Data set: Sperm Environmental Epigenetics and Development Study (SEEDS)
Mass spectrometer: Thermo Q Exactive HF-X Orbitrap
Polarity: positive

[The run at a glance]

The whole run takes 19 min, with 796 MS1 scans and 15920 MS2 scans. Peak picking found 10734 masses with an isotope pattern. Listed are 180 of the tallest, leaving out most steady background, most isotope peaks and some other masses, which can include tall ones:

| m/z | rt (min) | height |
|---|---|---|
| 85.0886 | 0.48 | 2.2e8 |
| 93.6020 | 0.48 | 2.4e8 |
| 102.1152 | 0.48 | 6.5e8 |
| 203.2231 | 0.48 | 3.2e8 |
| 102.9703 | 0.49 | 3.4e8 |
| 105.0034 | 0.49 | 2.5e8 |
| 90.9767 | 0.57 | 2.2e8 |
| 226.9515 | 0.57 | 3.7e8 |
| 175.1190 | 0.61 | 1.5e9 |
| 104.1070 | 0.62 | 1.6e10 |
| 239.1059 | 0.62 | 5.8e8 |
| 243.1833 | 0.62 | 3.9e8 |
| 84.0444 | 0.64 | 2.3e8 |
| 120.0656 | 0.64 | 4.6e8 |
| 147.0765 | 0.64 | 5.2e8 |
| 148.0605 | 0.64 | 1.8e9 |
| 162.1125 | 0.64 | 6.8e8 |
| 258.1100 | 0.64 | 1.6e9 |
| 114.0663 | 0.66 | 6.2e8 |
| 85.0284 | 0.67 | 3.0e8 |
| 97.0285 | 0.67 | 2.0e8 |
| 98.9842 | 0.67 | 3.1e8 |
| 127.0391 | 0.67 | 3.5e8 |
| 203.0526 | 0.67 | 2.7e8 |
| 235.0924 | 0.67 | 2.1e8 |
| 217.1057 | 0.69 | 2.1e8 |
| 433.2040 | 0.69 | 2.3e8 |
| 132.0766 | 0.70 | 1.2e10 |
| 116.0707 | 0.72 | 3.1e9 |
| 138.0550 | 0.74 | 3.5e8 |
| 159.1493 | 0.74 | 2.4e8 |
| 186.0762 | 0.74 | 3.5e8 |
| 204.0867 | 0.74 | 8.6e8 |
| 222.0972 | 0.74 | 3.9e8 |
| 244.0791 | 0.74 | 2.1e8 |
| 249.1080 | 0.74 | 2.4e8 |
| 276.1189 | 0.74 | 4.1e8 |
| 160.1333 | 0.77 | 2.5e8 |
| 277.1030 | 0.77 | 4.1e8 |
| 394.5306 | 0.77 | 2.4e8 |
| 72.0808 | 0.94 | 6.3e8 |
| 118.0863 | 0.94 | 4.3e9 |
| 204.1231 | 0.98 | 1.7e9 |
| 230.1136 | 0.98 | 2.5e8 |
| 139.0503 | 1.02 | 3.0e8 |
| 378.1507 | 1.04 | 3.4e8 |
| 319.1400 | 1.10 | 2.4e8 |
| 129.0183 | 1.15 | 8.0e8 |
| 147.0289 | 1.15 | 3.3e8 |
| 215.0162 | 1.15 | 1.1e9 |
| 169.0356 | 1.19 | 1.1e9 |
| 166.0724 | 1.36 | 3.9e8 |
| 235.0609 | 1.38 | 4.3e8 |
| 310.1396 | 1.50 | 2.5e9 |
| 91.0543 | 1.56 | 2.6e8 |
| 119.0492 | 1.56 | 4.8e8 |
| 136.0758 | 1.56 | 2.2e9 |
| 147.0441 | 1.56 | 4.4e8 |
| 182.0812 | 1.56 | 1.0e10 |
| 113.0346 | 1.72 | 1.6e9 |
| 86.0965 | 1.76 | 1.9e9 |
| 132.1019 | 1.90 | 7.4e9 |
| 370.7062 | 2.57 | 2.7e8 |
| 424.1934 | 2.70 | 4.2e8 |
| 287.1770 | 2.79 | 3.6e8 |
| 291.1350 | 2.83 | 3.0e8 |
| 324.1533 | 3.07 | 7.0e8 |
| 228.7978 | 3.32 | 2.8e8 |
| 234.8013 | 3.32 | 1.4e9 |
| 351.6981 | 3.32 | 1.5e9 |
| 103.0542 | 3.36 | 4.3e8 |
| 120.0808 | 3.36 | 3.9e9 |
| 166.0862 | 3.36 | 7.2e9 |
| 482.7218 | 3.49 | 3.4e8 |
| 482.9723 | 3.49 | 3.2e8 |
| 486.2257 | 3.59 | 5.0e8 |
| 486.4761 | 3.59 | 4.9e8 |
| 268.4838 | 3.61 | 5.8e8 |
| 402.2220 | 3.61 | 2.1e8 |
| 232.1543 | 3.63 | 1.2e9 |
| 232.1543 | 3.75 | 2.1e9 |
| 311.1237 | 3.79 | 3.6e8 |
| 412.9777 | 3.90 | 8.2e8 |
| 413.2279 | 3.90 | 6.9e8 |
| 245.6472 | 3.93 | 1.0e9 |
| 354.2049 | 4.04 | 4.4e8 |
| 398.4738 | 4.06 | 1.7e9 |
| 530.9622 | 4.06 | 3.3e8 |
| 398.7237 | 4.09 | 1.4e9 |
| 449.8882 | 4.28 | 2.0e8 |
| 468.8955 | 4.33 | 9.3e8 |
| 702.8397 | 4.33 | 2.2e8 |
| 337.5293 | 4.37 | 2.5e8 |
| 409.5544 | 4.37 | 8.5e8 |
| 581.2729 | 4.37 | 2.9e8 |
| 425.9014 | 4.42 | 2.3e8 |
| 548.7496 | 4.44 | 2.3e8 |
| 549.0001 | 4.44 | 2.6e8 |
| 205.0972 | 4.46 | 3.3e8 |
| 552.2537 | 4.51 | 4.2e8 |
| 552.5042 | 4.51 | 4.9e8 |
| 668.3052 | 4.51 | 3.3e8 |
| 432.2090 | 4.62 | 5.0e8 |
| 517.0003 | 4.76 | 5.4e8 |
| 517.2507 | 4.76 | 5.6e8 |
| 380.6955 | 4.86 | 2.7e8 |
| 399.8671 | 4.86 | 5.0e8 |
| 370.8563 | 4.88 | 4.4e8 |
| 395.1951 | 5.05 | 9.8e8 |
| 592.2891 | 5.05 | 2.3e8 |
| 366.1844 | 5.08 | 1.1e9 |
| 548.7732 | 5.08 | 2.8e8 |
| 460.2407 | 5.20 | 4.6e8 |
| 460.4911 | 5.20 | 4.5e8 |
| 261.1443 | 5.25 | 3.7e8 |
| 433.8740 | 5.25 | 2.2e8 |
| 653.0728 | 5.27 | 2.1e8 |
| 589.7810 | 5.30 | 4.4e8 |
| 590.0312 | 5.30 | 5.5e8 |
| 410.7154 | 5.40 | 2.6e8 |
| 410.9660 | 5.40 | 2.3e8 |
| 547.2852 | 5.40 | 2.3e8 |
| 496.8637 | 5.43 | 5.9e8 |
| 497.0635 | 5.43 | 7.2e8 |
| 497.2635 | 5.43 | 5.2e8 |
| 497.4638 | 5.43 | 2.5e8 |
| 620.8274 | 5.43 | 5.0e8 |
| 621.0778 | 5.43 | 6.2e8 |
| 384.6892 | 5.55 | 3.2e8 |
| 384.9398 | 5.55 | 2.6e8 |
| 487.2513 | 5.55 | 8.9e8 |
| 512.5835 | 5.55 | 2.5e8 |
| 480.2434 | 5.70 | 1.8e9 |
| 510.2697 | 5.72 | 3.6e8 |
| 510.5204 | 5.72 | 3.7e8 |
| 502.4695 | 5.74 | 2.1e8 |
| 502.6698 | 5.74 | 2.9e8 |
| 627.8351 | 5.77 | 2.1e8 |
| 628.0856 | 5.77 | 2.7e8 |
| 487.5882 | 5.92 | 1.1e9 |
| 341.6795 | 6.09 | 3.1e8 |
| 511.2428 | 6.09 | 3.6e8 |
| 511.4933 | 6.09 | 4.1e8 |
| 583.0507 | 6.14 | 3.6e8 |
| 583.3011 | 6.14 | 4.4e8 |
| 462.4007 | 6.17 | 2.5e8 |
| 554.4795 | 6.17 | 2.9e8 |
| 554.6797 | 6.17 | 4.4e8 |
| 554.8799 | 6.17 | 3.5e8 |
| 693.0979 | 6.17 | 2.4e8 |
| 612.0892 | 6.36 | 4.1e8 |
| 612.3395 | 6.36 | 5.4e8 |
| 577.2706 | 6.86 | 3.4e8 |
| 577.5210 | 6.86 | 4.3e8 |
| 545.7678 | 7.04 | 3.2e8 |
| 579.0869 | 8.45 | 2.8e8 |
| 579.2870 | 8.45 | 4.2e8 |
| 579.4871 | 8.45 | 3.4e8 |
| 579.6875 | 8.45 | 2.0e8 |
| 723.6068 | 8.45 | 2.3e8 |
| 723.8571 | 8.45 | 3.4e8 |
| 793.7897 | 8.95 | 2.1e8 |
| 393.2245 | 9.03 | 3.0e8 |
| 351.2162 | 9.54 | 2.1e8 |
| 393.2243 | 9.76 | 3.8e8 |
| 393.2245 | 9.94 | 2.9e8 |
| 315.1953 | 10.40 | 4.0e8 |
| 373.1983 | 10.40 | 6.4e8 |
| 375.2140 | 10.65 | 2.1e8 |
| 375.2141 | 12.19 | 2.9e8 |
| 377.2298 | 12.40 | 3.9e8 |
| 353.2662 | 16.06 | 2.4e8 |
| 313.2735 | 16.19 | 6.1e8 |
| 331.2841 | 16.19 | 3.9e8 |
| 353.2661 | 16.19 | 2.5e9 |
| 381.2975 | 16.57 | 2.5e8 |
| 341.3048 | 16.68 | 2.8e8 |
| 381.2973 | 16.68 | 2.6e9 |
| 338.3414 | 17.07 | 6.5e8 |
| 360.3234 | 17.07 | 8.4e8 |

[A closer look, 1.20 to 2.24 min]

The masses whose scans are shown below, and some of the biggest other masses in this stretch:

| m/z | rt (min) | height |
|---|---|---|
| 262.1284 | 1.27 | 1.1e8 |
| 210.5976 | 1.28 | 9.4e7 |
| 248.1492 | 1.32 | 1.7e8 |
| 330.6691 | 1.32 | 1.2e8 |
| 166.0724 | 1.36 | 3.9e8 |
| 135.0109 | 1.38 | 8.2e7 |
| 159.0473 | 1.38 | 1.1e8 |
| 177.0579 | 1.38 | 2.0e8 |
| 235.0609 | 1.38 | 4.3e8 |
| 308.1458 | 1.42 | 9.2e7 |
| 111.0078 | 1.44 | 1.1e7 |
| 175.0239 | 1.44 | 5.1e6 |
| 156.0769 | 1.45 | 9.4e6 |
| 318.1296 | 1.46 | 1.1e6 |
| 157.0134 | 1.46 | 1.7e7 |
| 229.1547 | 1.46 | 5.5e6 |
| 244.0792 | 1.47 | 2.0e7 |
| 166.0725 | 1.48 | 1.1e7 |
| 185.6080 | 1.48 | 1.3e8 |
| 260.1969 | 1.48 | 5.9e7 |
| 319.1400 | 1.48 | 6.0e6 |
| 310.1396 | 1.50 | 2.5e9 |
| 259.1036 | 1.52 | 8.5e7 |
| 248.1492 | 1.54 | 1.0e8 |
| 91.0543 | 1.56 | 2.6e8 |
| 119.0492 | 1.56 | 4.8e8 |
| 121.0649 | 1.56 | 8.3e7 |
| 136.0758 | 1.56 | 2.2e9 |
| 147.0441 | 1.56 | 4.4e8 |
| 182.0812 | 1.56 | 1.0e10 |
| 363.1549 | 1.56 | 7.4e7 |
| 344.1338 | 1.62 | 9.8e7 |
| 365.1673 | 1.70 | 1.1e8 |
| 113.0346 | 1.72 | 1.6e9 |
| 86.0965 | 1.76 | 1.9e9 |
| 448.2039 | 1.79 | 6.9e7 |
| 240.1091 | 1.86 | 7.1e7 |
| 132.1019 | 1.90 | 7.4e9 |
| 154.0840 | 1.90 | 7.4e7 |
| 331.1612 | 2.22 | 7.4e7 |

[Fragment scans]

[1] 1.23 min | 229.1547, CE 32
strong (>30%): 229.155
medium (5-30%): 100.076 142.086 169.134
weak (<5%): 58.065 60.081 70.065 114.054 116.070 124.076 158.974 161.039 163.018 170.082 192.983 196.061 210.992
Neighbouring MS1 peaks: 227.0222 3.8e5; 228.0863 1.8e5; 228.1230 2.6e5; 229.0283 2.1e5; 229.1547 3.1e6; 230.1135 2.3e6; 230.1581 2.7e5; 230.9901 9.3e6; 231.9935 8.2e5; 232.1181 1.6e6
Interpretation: Composition C11H21N2O3+; not identified further.
Fragment ions: 229.155 C11H21N2O3+ (precursor) | 170.082 C8H12NO3+ (loss of C3H9N) | 169.134 C9H17N2O+ (loss of C2H4O2) | 142.086 C7H12NO2+ (loss of C4H9NO) | 124.076 C7H10NO+ (loss of C4H11NO2) | 116.070 C5H10NO2+ (loss of C6H11NO) | 114.054 C5H8NO2+ (loss of C6H13NO) | 100.076 C5H10NO+ (loss of C6H11NO2) | 70.065 C4H8N+ (loss of C7H13NO3) | 60.081 C3H10N+ (loss of C8H11NO3) | 58.065 C3H8N+ (loss of C8H13NO3)
Candidates, with the chance of each: 0.09 Tmap, CC(C(=O)N1CCCC1C(=O)[O-])[N+](C)(C)C as [M]+ | 0.06 C[N+](C)(C)CC(=O)N1CCCC1CC(=O)O as [M]+ (in silico) | 0.85 none of these

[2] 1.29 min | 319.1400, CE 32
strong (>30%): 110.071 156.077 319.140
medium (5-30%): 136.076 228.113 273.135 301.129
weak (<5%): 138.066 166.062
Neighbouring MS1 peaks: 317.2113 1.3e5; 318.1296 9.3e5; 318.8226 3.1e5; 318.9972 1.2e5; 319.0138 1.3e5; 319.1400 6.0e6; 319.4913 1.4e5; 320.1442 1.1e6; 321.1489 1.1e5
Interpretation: Likely YH dipeptide, NC(Cc1ccc(O)cc1)C(=O)NC(Cc1cnc[nH]1)C(=O)O or a close isomer (C15H18N4O4, [M+H]+). Class: Carboxylic acids and derivatives.
Fragment ions: 319.140 C15H19N4O4+ (precursor) | 301.129 C15H17N4O3+ (loss of H2O) | 273.135 C14H17N4O2+ (loss of CH2O2) | 228.113 C13H14N3O+ (loss of C2H5NO3) | 166.062 C7H8N3O2+ (loss of C8H11NO2) | 156.077 C6H10N3O2+ (loss of C9H9NO2) | 138.066 C6H8N3O+ (loss of C9H11NO3) | 136.076 C8H10NO+ (loss of C7H9N3O3) | 110.071 C5H8N3+

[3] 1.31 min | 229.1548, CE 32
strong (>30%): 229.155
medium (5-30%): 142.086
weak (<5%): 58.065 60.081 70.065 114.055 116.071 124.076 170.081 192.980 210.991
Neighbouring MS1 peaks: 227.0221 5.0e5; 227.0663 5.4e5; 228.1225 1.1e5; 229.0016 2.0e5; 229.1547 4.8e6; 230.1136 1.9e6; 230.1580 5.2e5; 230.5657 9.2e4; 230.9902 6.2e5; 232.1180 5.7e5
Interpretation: [M]+ of C11H21N2O3, probably Tmap, CC(C(=O)N1CCCC1C(=O)[O-])[N+](C)(C)C. Class: Carboxylic acids and derivatives.
Fragment ions: 229.155 C11H21N2O3+ (precursor) | 170.081 C8H12NO3+ (loss of C3H9N) | 142.086 C7H12NO2+ (loss of C4H9NO) | 124.076 C7H10NO+ (loss of C4H11NO2) | 116.071 C5H10NO2+ (loss of C6H11NO) | 114.055 C5H8NO2+ (loss of C6H13NO) | 70.065 C4H8N+ pyrrolinium (proline/pyrrolidine immonium) | 60.081 C3H10N+ protonated trimethylamine | 58.065 C3H8N+ (loss of C8H13NO3)
Candidates for C11H20N2O3 [M]+, with the chance of each: 0.70 Tmap, CC(C(=O)N1CCCC1C(=O)[O-])[N+](C)(C)C | 0.30 none of these

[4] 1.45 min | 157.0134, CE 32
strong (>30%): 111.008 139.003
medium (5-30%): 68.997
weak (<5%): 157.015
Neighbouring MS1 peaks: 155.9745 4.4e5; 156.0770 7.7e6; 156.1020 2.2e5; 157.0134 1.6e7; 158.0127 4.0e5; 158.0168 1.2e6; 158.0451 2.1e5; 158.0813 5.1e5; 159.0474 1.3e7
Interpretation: Ion C6H5O5+, likely [M+H]+ of C6H4O5; structure open.
Fragment ions: 157.015 C6H5O5+ (precursor) | 111.008 C5H3O3+ (loss of CH2O2) | 68.997 C3HO2+ (loss of C3H4O3)
Candidates, with the chance of each: 0.10 2-hydroxy-6-oxopyran-4-carboxylic acid, O=C(O)c1cc(O)oc(=O)c1 as [M+H]+ | 0.08 Citric acid, O=C(O)CC(O)(CC(=O)O)C(=O)O as [M+H-2H2O]+ | 0.07 4-hydroxy-6-oxopyran-3-carboxylic acid, O=C(O)c1coc(=O)cc1O as [M+H]+ | 0.75 none of these

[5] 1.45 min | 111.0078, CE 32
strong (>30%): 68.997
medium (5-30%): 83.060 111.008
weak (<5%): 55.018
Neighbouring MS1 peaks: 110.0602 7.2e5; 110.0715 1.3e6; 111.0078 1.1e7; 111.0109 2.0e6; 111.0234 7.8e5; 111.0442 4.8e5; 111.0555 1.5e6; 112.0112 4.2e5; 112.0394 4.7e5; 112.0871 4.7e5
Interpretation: Comes out with scan 4, whose fragments include this mass, so it may be a piece formed before the scan. Going by this scan only: Composition C5H3O3+; not identified further.
Fragment ions: 111.008 C5H3O3+ (precursor) | 68.997 C3HO2+ (loss of C2H2O) | 55.018 C3H3O+ (loss of C2O2)

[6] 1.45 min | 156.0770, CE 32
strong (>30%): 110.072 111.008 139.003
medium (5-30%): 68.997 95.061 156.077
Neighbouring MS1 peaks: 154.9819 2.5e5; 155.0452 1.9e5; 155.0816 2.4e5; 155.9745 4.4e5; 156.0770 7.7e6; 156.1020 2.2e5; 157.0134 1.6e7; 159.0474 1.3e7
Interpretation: [M+H]+ of C6H9N3O2; best candidate, uncertain: histidine, NC(Cc1c[nH]cn1)C(=O)O. Class: Carboxylic acids and derivatives.
Fragment ions: 156.077 C6H10N3O2+ (precursor) | 110.072 C5H8N3+ (loss of CH2O2) | 95.061 C5H7N2+ (loss of CH3NO2) | 68.997 C3HO2+ (loss of C3H9N3)
Candidates for C6H9N3O2 [M+H]+, with the chance of each: 0.66 histidine, NC(Cc1c[nH]cn1)C(=O)O | 0.34 none of these

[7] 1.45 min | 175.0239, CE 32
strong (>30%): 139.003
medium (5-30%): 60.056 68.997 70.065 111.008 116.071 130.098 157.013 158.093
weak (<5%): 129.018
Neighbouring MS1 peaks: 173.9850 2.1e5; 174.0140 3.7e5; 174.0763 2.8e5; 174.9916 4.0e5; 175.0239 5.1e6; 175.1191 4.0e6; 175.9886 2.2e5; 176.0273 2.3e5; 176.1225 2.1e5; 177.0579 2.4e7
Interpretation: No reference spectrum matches. No confident formula. Precursor loses H2O to 157.013, 2 H2O to 139.003, CH2O2 + H2O to 111.008. Fragments with one fitting formula: 157.013 C6H5O5+, 111.008 C5H3O3+.

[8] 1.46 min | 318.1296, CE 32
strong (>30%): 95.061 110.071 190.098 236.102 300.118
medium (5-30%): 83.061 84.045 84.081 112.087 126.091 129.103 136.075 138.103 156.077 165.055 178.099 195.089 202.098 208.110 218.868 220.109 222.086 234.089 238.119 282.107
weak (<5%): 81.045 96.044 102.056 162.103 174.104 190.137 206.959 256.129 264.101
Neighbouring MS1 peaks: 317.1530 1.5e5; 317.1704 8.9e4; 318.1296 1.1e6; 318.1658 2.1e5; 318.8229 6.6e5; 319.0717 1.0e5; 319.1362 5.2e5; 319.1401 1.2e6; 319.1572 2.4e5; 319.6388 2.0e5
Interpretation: Ion C12H20N3O7+, likely [M+H]+ of C12H19N3O7; structure open. Class: Carboxylic acids and derivatives.
Fragment ions: 256.129 C11H18N3O4+ (loss of CH2O3) | 238.119 C11H16N3O3+ (loss of CH4O4) | 236.102 C11H14N3O3+ | 220.109 C11H14N3O2+ | 202.098 C11H12N3O+ | 190.098 C10H12N3O+ | 165.055 C9H9O3+ (loss of C3H11N3O4) | 162.103 C9H12N3+ (loss of C3H8O7) | 156.077 C6H10N3O2+ (loss of C6H10O5) | 138.103 C7H12N3+ (loss of C5H8O7) | 136.075 C8H10NO+ (loss of C4H10N2O6) | 129.103 C6H13N2O+ (loss of C6H7NO6) | 126.091 C7H12NO+ (loss of C5H8N2O6) | 112.087 C5H10N3+ | 110.071 C5H8N3+ | 102.056 C4H8NO2+ | 96.044 C5H6NO+ | 95.061 C5H7N2+ | 84.081 C5H10N+ | 84.045 C4H6NO+ | 83.061 C4H7N2+ | 81.045 C4H5N2+
Candidates for C12H19N3O7 [M+H]+, with the chance of each: 0.19 <small>D</small>-Fructose-<small>L</small>-histidine, O=C(O)C(Cc1cnc[nH]1)NCC(=O)C(O)C(O)C(O)CO | 0.12 N-(1-Deoxy-1-fructosyl)histidine, O=C(O)C(Cc1c[nH]cn1)NCC1(O)OC(CO)C(O)C1O | 0.05 O=C(O)C(Cc1cnc[nH]1)NCC1(O)OCC(O)C(O)C1O | 0.64 none of these

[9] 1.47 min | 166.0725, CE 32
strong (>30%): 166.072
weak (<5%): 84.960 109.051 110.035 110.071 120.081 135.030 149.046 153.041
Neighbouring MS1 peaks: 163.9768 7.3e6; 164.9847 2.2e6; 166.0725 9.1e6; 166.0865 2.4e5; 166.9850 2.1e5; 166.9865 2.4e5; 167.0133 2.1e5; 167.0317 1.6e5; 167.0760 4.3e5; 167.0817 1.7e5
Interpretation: Composition C6H8N5O+; not identified further. Class: Imidazopyrimidines.
Fragment ions: 166.072 C6H8N5O+ (precursor) | 149.046 C6H5N4O+ (loss of NH3) | 135.030 C5H3N4O+ (loss of CH5N) | 110.071 C5H8N3+ (loss of CN2O) | 110.035 C4H4N3O+ (loss of C2H4N2) | 109.051 C4H5N4+ (loss of C2H3NO)

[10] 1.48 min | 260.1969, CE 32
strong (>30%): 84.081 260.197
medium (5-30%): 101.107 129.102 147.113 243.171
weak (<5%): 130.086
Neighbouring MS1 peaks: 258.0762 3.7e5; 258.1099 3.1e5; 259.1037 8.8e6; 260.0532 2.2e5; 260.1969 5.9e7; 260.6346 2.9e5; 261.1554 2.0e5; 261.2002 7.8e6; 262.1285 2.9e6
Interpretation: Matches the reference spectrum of H-Lys-Leu-OH. Formula C12H25N3O3, ion [M+H]+, structure CC(C)CC(NC(=O)C(N)CCCCN)C(=O)O. Alternative with the same formula: Lysyl-Isoleucine (CCC(C)C(NC(=O)C(N)CCCCN)C(=O)O). Belongs to Carboxylic acids and derivatives.
Fragment ions: 260.197 C12H26N3O3+ (precursor) | 243.171 C12H23N2O3+ (loss of NH3) | 147.113 C6H15N2O2+ (loss of C6H11NO) | 130.086 C6H12NO2+ (loss of C6H14N2O) | 129.102 C6H13N2O+ (loss of C6H13NO2) | 101.107 C5H13N2+ (loss of C7H13NO3) | 84.081 C5H10N+ (loss of C7H16N2O3)

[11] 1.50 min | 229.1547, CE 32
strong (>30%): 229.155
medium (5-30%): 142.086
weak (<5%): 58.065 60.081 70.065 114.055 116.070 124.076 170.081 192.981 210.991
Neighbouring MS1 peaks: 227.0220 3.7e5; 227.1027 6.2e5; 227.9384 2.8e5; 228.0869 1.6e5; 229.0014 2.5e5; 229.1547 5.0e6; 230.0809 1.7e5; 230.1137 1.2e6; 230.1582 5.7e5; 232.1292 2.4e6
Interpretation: Composition C11H21N2O3+; not identified further.
Fragment ions: 229.155 C11H21N2O3+ (precursor) | 170.081 C8H12NO3+ (loss of C3H9N) | 142.086 C7H12NO2+ (loss of C4H9NO) | 124.076 C7H10NO+ (loss of C4H11NO2) | 116.070 C5H10NO2+ (loss of C6H11NO) | 114.055 C5H8NO2+ (loss of C6H13NO) | 70.065 C4H8N+ (loss of C7H13NO3) | 60.081 C3H10N+ (loss of C8H11NO3) | 58.065 C3H8N+ (loss of C8H13NO3)

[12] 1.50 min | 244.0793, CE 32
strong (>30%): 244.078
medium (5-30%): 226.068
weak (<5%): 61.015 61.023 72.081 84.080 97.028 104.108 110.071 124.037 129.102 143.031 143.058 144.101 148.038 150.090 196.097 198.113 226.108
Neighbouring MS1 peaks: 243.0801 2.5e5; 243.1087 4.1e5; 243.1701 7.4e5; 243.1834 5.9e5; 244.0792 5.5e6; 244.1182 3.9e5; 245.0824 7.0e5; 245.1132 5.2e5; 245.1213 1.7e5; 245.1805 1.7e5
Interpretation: Ion C8H15NNaO6+, likely [M+Na]+ of C8H15NO6; structure open.
Fragment ions: 244.078 C8H15NNaO6+ (precursor) | 226.068 C8H13NNaO5+ (loss of H2O) | 143.031 C4H8NaO4+ (loss of C4H7NO2) | 124.037 C4H7NNaO2+ (loss of C4H8O4) | 104.108 C5H14NO+ (loss of C3HNaO5) | 97.028 C5H5O2+ | 84.080 C5H10N+ (loss of C3H5NaO6) | 72.081 C4H10N+ (loss of C4H5NaO6)
Candidates for C8H15NO6 [M+Na]+, with the chance of each: 0.14 N-acetylglucosamine, CC(=O)NC1C(O)OC(CO)C(O)C1O | 0.07 N-Acetyl-D-Mannosamine, CC(=O)NC(C=O)C(O)C(O)C(O)CO | 0.79 none of these

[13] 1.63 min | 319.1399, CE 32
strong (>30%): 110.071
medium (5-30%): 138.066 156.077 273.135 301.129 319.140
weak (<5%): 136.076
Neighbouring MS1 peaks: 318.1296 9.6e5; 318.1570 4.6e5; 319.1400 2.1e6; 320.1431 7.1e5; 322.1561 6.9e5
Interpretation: [M+H]+ of C15H18N4O4; a weak lead is histidyltyrosine, NC(Cc1cnc[nH]1)C(=O)NC(Cc1ccc(O)cc1)C(=O)O or something close to it. Class: Carboxylic acids and derivatives.
Fragment ions: 319.140 C15H19N4O4+ (precursor) | 301.129 C15H17N4O3+ (loss of H2O) | 273.135 C14H17N4O2+ (loss of CH2O2) | 156.077 C6H10N3O2+ (loss of C9H9NO2) | 138.066 C6H8N3O+ (loss of C9H11NO3) | 136.076 C8H10NO+ (loss of C7H9N3O3) | 110.071 C5H8N3+
Candidates for C15H18N4O4 [M+H]+, with the chance of each: 0.35 histidyltyrosine, NC(Cc1cnc[nH]1)C(=O)NC(Cc1ccc(O)cc1)C(=O)O | 0.65 none of these

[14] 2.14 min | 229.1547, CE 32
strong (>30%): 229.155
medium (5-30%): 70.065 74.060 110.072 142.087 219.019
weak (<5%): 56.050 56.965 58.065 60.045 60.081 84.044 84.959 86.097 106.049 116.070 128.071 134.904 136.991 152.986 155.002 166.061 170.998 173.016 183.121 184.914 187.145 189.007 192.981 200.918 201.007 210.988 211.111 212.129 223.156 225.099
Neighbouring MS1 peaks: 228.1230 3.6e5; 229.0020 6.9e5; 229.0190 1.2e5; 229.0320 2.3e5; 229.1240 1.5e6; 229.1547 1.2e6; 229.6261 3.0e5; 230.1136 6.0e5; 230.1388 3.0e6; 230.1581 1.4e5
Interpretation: Ion formula probably C11H21N2O3+. The spectrum may be mixed.

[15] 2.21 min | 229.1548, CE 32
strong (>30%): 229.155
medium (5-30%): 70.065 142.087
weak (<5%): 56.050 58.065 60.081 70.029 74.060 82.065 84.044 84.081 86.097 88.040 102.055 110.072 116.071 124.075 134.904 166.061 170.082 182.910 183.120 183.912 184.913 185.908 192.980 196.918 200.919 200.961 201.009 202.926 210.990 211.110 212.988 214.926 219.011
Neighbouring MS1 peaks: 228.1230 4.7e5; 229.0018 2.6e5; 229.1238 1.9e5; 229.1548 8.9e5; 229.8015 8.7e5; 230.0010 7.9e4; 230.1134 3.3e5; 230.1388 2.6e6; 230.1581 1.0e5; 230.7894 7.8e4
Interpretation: [M]+ of C11H21N2O3; best candidate, uncertain: Tmap, CC(C(=O)N1CCCC1C(=O)[O-])[N+](C)(C)C. The spectrum may be mixed.
Fragment ions: 229.155 C11H21N2O3+ (precursor) | 170.082 C8H12NO3+ (loss of C3H9N) | 142.087 C7H12NO2+ (loss of C4H9NO) | 124.075 C7H10NO+ (loss of C4H11NO2) | 116.071 C5H10NO2+ (loss of C6H11NO) | 102.055 C4H8NO2+ (loss of C7H13NO) | 88.040 C3H6NO2+ (loss of C8H15NO) | 86.097 C5H12N+ (loss of C6H9NO3) | 84.081 C5H10N+ (loss of C6H11NO3) | 84.044 C4H6NO+ (loss of C7H15NO2) | 82.065 C5H8N+ (loss of C6H13NO3) | 74.060 C3H8NO+ (loss of C8H13NO2) | 70.065 C4H8N+ (loss of C7H13NO3) | 70.029 C3H4NO+ (loss of C8H17NO2) | 60.081 C3H10N+ (loss of C8H11NO3) | 58.065 C3H8N+ (loss of C8H13NO3) | 56.050 C3H6N+ (loss of C8H15NO3)
Candidates for C11H20N2O3 [M]+, with the chance of each: 0.66 Tmap, CC(C(=O)N1CCCC1C(=O)[O-])[N+](C)(C)C | 0.34 none of these

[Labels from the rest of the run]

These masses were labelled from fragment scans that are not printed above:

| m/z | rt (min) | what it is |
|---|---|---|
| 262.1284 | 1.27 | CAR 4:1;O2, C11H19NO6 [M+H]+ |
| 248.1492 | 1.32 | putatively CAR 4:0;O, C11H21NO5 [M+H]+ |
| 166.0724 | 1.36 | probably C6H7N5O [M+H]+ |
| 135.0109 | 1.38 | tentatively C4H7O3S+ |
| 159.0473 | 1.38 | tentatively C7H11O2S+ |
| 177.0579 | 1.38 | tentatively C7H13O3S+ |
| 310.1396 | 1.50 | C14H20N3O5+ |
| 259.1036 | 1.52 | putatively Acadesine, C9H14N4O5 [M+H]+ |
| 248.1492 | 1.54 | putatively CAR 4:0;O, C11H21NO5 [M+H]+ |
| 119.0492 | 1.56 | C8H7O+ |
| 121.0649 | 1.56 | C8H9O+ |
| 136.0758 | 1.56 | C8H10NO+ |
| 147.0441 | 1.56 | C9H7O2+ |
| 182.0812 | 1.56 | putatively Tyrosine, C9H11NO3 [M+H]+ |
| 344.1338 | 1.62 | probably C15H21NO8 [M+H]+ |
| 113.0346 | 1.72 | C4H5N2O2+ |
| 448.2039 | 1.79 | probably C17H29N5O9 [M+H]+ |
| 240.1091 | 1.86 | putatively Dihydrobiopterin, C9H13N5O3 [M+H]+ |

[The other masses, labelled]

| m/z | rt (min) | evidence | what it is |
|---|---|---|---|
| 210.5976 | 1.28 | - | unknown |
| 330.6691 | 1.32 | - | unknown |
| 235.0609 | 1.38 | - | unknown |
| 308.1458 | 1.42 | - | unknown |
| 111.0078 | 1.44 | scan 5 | C5H3O3+ |
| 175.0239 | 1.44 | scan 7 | unknown |
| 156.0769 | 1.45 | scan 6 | tentatively histidine, C6H9N3O2 [M+H]+ |
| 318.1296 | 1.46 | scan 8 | probably C12H19N3O7 [M+H]+ |
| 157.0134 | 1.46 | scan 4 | probably C6H4O5 [M+H]+ |
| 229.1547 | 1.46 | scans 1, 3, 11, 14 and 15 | likely Tmap, C11H21N2O3 [M]+ |
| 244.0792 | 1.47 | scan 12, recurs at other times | probably C8H15NO6 [M+Na]+ (perhaps background, or a peak's tail) |
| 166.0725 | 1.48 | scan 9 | C6H8N5O+ |
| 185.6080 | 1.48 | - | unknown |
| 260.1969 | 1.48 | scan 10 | putatively H-Lys-Leu-OH or an isomer, C12H25N3O3 [M+H]+ |
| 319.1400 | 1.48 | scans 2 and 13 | likely YH dipeptide or an isomer, C15H18N4O4 [M+H]+ |
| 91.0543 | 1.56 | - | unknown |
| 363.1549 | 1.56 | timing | probably [2M+H]+ of the molecule that gives 182.0812 (putatively Tyrosine) |
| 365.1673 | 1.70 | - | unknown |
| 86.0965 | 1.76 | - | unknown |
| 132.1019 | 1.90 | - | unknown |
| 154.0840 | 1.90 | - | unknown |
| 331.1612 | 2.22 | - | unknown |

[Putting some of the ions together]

- At 1.56 min, 2 masses probably come from one molecule, putatively Tyrosine (C9H11NO3): 182.0812 [M+H]+ and 363.1549 [2M+H]+.